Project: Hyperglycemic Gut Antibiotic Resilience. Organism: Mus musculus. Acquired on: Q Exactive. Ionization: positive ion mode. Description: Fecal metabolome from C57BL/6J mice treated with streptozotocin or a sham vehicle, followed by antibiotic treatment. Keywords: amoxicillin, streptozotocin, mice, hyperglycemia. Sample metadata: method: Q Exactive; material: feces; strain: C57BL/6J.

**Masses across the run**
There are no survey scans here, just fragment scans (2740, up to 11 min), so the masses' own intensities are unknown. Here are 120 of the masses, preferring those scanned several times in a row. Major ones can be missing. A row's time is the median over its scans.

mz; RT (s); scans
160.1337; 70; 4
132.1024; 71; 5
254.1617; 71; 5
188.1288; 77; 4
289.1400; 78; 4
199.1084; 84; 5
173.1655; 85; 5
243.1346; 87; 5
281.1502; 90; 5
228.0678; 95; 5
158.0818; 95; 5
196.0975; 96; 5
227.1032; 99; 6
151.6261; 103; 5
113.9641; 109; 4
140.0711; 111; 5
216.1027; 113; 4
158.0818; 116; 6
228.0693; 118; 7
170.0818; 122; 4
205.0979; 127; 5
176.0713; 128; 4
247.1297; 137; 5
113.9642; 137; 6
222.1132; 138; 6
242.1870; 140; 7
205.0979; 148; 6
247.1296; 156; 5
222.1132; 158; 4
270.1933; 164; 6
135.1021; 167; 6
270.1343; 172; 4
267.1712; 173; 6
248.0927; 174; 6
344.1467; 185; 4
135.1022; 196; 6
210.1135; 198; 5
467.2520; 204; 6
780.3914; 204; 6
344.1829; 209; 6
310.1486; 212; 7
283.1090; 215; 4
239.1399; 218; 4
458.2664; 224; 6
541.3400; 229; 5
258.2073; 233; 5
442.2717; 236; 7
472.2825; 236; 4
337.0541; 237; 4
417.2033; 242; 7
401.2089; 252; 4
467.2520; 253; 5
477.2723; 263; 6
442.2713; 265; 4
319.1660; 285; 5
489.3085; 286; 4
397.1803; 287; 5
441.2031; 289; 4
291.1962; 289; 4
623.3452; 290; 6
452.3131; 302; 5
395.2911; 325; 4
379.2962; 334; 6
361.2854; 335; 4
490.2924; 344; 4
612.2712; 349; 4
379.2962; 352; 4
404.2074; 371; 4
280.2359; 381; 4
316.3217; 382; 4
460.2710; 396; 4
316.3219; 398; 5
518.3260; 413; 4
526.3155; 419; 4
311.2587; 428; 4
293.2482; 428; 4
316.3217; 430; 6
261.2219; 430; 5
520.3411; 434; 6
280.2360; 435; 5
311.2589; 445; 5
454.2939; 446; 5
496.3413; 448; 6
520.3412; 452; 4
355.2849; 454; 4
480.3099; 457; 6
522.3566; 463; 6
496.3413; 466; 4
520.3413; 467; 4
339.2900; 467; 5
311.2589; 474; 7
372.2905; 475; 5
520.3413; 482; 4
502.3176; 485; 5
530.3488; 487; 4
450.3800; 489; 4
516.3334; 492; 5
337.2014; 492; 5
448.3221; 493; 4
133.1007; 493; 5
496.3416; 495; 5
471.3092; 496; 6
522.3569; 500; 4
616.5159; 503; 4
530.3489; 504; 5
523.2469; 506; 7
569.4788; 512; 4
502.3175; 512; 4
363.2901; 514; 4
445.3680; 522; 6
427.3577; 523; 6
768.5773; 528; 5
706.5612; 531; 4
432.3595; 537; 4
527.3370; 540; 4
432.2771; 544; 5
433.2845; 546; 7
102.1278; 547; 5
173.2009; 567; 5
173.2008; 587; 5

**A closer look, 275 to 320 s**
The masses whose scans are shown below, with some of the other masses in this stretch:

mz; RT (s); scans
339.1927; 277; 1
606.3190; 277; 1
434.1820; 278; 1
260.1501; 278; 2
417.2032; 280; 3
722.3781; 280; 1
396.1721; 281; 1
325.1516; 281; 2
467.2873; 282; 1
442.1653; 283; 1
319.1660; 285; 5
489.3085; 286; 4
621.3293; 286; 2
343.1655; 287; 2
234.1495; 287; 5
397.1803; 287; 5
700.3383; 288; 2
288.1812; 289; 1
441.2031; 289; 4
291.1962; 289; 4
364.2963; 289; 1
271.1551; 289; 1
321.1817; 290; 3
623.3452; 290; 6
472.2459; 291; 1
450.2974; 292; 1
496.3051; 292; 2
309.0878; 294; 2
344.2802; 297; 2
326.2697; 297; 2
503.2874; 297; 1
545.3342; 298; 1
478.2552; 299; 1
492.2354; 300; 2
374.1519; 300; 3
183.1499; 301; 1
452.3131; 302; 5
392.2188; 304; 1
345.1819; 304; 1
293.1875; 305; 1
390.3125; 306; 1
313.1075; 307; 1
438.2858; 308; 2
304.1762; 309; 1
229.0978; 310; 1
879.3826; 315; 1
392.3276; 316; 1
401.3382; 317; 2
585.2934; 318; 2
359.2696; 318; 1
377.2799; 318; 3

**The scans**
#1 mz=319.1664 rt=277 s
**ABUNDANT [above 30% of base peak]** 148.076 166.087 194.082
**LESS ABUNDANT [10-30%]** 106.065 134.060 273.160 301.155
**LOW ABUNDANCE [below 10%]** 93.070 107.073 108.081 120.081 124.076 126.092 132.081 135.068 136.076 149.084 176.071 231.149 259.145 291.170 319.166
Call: C17H23N2O4+; most likely C17H22N2O4 as [M+H]+. No structure assigned.

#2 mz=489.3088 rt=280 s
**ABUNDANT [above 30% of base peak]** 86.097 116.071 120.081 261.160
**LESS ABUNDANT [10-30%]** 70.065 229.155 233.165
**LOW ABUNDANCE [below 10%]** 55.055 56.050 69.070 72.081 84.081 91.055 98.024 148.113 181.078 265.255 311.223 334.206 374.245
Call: C26H41N4O5+; most likely C26H40N4O5 as [M+H]+. No structure assigned. Class: Polypeptides.
Chance of each structure for C26H40N4O5 [M+H]+:
CCC(C)C(N)C(=O)NC(Cc1ccccc1)C(=O)NC(C(=O)N1CCCC1C(=O)O)C(C)CC (in silico): 0.09
CCC(C)C(N)C(=O)NC(Cc1ccccc1)C(=O)NC(CC(C)C)C(=O)N1CCCC1C(=O)O (in silico): 0.03
CCC(C)C(NC(=O)C(Cc1ccccc1)NC(=O)C(N)CC(C)C)C(=O)N1CCCC1C(=O)O (in silico): 0.03
something else: 0.85

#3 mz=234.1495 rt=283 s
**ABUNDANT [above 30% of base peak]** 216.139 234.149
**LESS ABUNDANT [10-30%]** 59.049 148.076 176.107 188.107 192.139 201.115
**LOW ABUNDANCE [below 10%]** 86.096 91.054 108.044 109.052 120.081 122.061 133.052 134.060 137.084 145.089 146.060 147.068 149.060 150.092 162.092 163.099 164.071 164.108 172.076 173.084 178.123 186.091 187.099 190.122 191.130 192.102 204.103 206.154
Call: Assigned ions: 216.139 C14H18NO+, 192.139 C12H18NO+, 188.107 C12H14NO+, 176.107 C11H14NO+, 148.076 C9H10NO+, 59.049 C3H7O+. The ion is C14H20NO2+.

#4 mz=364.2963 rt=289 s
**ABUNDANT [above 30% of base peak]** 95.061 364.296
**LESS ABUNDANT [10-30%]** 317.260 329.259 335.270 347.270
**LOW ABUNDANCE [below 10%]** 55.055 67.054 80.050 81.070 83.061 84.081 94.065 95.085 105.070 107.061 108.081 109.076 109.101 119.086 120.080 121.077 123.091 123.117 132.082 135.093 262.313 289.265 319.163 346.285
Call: Fragment formulas: 347.270 C21H35N2O2+, 335.270 C20H35N2O2+, 95.061 C5H7N2+. The ion is C21H38N3O2+.

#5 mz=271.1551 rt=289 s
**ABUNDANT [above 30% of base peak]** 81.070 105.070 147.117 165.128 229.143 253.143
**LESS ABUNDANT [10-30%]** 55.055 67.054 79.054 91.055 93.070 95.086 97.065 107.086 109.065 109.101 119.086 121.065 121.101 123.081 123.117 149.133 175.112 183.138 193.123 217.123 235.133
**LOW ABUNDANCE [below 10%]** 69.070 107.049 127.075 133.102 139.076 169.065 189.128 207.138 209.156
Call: C14H23O5+; most likely C14H22O5 as [M+H]+. No structure assigned.

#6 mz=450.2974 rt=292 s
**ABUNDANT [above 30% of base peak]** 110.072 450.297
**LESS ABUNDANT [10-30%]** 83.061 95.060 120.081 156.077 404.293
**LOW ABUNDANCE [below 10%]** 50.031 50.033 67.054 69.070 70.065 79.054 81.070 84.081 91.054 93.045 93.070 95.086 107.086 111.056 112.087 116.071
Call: C24H40N3O5+; most likely C24H39N3O5 as [M+H]+. No structure assigned. Class: Carboxylic acids and derivatives.

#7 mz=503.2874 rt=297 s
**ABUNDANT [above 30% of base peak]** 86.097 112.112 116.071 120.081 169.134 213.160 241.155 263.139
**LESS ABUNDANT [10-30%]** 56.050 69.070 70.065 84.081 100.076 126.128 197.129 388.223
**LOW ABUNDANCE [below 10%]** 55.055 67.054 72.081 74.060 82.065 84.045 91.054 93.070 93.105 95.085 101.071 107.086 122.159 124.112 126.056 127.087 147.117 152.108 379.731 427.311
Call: Assigned product ions: 263.139 C14H19N2O3+, 213.160 C11H21N2O2+. The ion is C26H39N4O6+.

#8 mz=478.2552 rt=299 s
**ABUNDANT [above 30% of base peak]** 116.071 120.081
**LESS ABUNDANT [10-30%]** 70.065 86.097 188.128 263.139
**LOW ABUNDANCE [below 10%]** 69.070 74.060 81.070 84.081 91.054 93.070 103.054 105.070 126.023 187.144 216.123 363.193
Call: Peaks explained: 120.081 C8H10N+, 116.071 C5H10NO2+. C24H36N3O7+; most likely C24H35N3O7 as [M+H]+. No structure assigned. Class: Carboxylic acids and derivatives.

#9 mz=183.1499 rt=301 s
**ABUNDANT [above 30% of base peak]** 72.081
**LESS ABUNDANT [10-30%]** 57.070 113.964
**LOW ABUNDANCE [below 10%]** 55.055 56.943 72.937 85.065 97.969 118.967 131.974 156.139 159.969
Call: C10H19N2O+; most likely C10H18N2O as [M+H]+. No structure assigned.

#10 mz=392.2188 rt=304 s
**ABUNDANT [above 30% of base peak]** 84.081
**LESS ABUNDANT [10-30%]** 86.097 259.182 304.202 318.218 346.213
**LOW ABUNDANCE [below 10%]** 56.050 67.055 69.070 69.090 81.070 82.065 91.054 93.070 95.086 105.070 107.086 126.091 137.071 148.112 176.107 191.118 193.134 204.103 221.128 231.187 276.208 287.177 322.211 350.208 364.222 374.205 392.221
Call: Best ion formula, uncertain: C20H30N3O5+.

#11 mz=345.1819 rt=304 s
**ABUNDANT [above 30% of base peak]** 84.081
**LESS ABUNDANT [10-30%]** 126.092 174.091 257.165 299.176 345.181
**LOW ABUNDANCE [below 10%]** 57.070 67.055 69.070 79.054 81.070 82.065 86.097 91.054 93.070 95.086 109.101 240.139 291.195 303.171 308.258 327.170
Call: Fragments: 299.176 C18H23N2O2+, 257.165 C16H21N2O+, 126.092 C7H12NO+, 84.081 C5H10N+. Best ion formula, uncertain: C19H25N2O4+.

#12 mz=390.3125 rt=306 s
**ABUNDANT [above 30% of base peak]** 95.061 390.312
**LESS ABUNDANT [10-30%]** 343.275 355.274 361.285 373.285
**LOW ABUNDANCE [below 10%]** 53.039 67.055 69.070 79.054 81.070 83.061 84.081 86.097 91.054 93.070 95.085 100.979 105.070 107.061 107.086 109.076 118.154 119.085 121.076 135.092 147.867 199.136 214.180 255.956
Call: Peaks explained: 361.285 C22H37N2O2+, 95.061 C5H7N2+. The ion is C23H40N3O2+.

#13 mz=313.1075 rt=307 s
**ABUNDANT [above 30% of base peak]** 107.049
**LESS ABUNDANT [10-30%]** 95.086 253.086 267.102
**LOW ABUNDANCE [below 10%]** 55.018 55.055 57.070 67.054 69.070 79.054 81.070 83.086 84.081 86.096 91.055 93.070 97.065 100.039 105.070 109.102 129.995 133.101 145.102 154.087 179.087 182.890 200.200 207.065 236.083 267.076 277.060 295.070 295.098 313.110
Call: Fragment formulas: 267.102 C17H15O3+, 253.086 C16H13O3+, 107.049 C7H7O+, 95.086 C7H11+. The ion is C18H17O5+.
Chance of each structure for C18H16O5 [M+H]+:
Puerol B, COc1ccc(C2=CC(=O)OC2Cc2ccc(O)cc2)c(O)c1: 0.18
COc1cc(O)ccc1C1=CC(=O)OC1Cc1ccc(O)cc1: 0.07
COC1=C(c2ccc(O)cc2)C(Cc2ccc(O)cc2)OC1=O: 0.04
something else: 0.71

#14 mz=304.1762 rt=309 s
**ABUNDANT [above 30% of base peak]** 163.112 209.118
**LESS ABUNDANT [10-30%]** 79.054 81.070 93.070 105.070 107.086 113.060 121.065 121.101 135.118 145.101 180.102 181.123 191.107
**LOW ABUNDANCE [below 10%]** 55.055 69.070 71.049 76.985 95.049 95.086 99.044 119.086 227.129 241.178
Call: C14H26NO6+; most likely C14H22O6 as [M+NH4]+. No structure assigned.

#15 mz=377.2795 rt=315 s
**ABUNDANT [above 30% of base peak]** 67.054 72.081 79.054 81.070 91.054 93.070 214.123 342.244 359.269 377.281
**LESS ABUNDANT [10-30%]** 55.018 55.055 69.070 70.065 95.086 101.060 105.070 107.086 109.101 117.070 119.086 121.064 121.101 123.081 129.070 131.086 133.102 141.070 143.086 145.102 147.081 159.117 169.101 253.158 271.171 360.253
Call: Peaks explained: 359.269 C22H35N2O2+, 72.081 C4H10N+. Best ion formula, uncertain: C22H37N2O3+.

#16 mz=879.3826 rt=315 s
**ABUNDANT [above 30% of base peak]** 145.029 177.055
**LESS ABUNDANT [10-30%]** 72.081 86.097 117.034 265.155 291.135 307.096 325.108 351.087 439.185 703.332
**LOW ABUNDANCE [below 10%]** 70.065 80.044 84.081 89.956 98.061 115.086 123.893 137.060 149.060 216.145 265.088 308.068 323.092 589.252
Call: Assigned product ions: 291.135 C15H19N2O4+, 265.155 C14H21N2O3+, 177.055 C10H9O3+, 145.029 C9H5O2+, 117.034 C8H5O+, 72.081 C4H10N+. C48H55N4O12+; most likely C48H54N4O12 as [M+H]+. No structure assigned.
Chance of each structure for C48H54N4O12 [M+H]+:
COc1cc(C=CC(=O)NCCCCNC(=O)C=Cc2cc(OC)c3c(c2)C(C(=O)NCCCCNC(=O)C=Cc2ccc(O)c(OC)c2)C(c2ccc(O)c(OC)c2)O3)ccc1O (in silico): 0.14
something else: 0.86

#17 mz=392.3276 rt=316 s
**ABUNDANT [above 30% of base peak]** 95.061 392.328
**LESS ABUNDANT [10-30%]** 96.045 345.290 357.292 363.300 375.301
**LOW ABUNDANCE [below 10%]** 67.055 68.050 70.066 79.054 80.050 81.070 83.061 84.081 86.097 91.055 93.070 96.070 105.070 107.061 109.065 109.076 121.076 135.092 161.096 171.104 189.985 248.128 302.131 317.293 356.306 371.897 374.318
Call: Peaks explained: 375.301 C23H39N2O2+, 363.300 C22H39N2O2+, 345.290 C22H37N2O+, 95.061 C5H7N2+. Best ion formula, uncertain: C23H42N3O2+.

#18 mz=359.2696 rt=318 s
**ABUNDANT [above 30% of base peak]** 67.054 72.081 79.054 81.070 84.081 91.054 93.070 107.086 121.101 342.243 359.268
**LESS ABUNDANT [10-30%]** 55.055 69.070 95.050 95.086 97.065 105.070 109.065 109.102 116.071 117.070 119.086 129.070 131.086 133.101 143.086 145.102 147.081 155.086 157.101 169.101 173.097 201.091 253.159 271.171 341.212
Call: Best ion formula, uncertain: C22H35N2O2+.

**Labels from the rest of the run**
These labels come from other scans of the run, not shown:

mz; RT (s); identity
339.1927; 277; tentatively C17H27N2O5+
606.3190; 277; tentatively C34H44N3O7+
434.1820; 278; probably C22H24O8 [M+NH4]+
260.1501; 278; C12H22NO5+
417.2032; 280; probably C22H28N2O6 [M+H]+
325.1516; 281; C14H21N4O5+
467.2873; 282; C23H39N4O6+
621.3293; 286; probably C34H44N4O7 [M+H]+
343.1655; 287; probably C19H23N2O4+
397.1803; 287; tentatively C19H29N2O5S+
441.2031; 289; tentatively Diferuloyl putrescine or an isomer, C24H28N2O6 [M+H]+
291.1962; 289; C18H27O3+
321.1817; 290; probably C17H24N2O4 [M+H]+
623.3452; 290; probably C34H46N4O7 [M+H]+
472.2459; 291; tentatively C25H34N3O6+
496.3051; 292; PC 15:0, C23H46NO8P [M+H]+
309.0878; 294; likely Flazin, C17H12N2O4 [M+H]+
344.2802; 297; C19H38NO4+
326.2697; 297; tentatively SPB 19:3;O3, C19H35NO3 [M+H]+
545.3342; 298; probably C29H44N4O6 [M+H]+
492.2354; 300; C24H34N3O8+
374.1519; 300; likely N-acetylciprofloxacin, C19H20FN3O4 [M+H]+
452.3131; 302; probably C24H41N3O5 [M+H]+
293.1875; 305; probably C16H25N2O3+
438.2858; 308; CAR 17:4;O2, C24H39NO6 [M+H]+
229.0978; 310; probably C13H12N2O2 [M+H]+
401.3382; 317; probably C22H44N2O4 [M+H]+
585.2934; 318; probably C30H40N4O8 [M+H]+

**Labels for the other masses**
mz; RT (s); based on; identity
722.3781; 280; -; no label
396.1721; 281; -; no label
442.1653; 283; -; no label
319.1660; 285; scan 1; probably C17H22N2O4 [M+H]+
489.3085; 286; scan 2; probably C26H40N4O5 [M+H]+
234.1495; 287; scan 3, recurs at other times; C14H20NO2+ (perhaps background, or a peak's tail)
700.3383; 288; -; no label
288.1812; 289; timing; probably [M+NH4]+ of the molecule that gives 271.1551 (C14H22O5)
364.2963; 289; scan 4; C21H38N3O2+
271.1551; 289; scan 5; probably C14H22O5 [M+H]+
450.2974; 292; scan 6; probably C24H39N3O5 [M+H]+
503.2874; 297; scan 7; C26H39N4O6+
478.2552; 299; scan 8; probably C24H35N3O7 [M+H]+
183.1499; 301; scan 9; probably C10H18N2O [M+H]+
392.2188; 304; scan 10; tentatively C20H30N3O5+
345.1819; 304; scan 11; tentatively C19H25N2O4+
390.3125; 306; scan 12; C23H40N3O2+
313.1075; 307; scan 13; C18H17O5+
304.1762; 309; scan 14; probably C14H22O6 [M+NH4]+
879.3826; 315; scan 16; probably C48H54N4O12 [M+H]+
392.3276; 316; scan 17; tentatively C23H42N3O2+
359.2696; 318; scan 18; tentatively C22H35N2O2+
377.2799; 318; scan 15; tentatively C22H37N2O3+

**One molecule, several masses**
- At 289 s, 2 masses probably come from one molecule, C14H22O5: 271.1551 [M+H]+ and 288.1812 [M+NH4]+.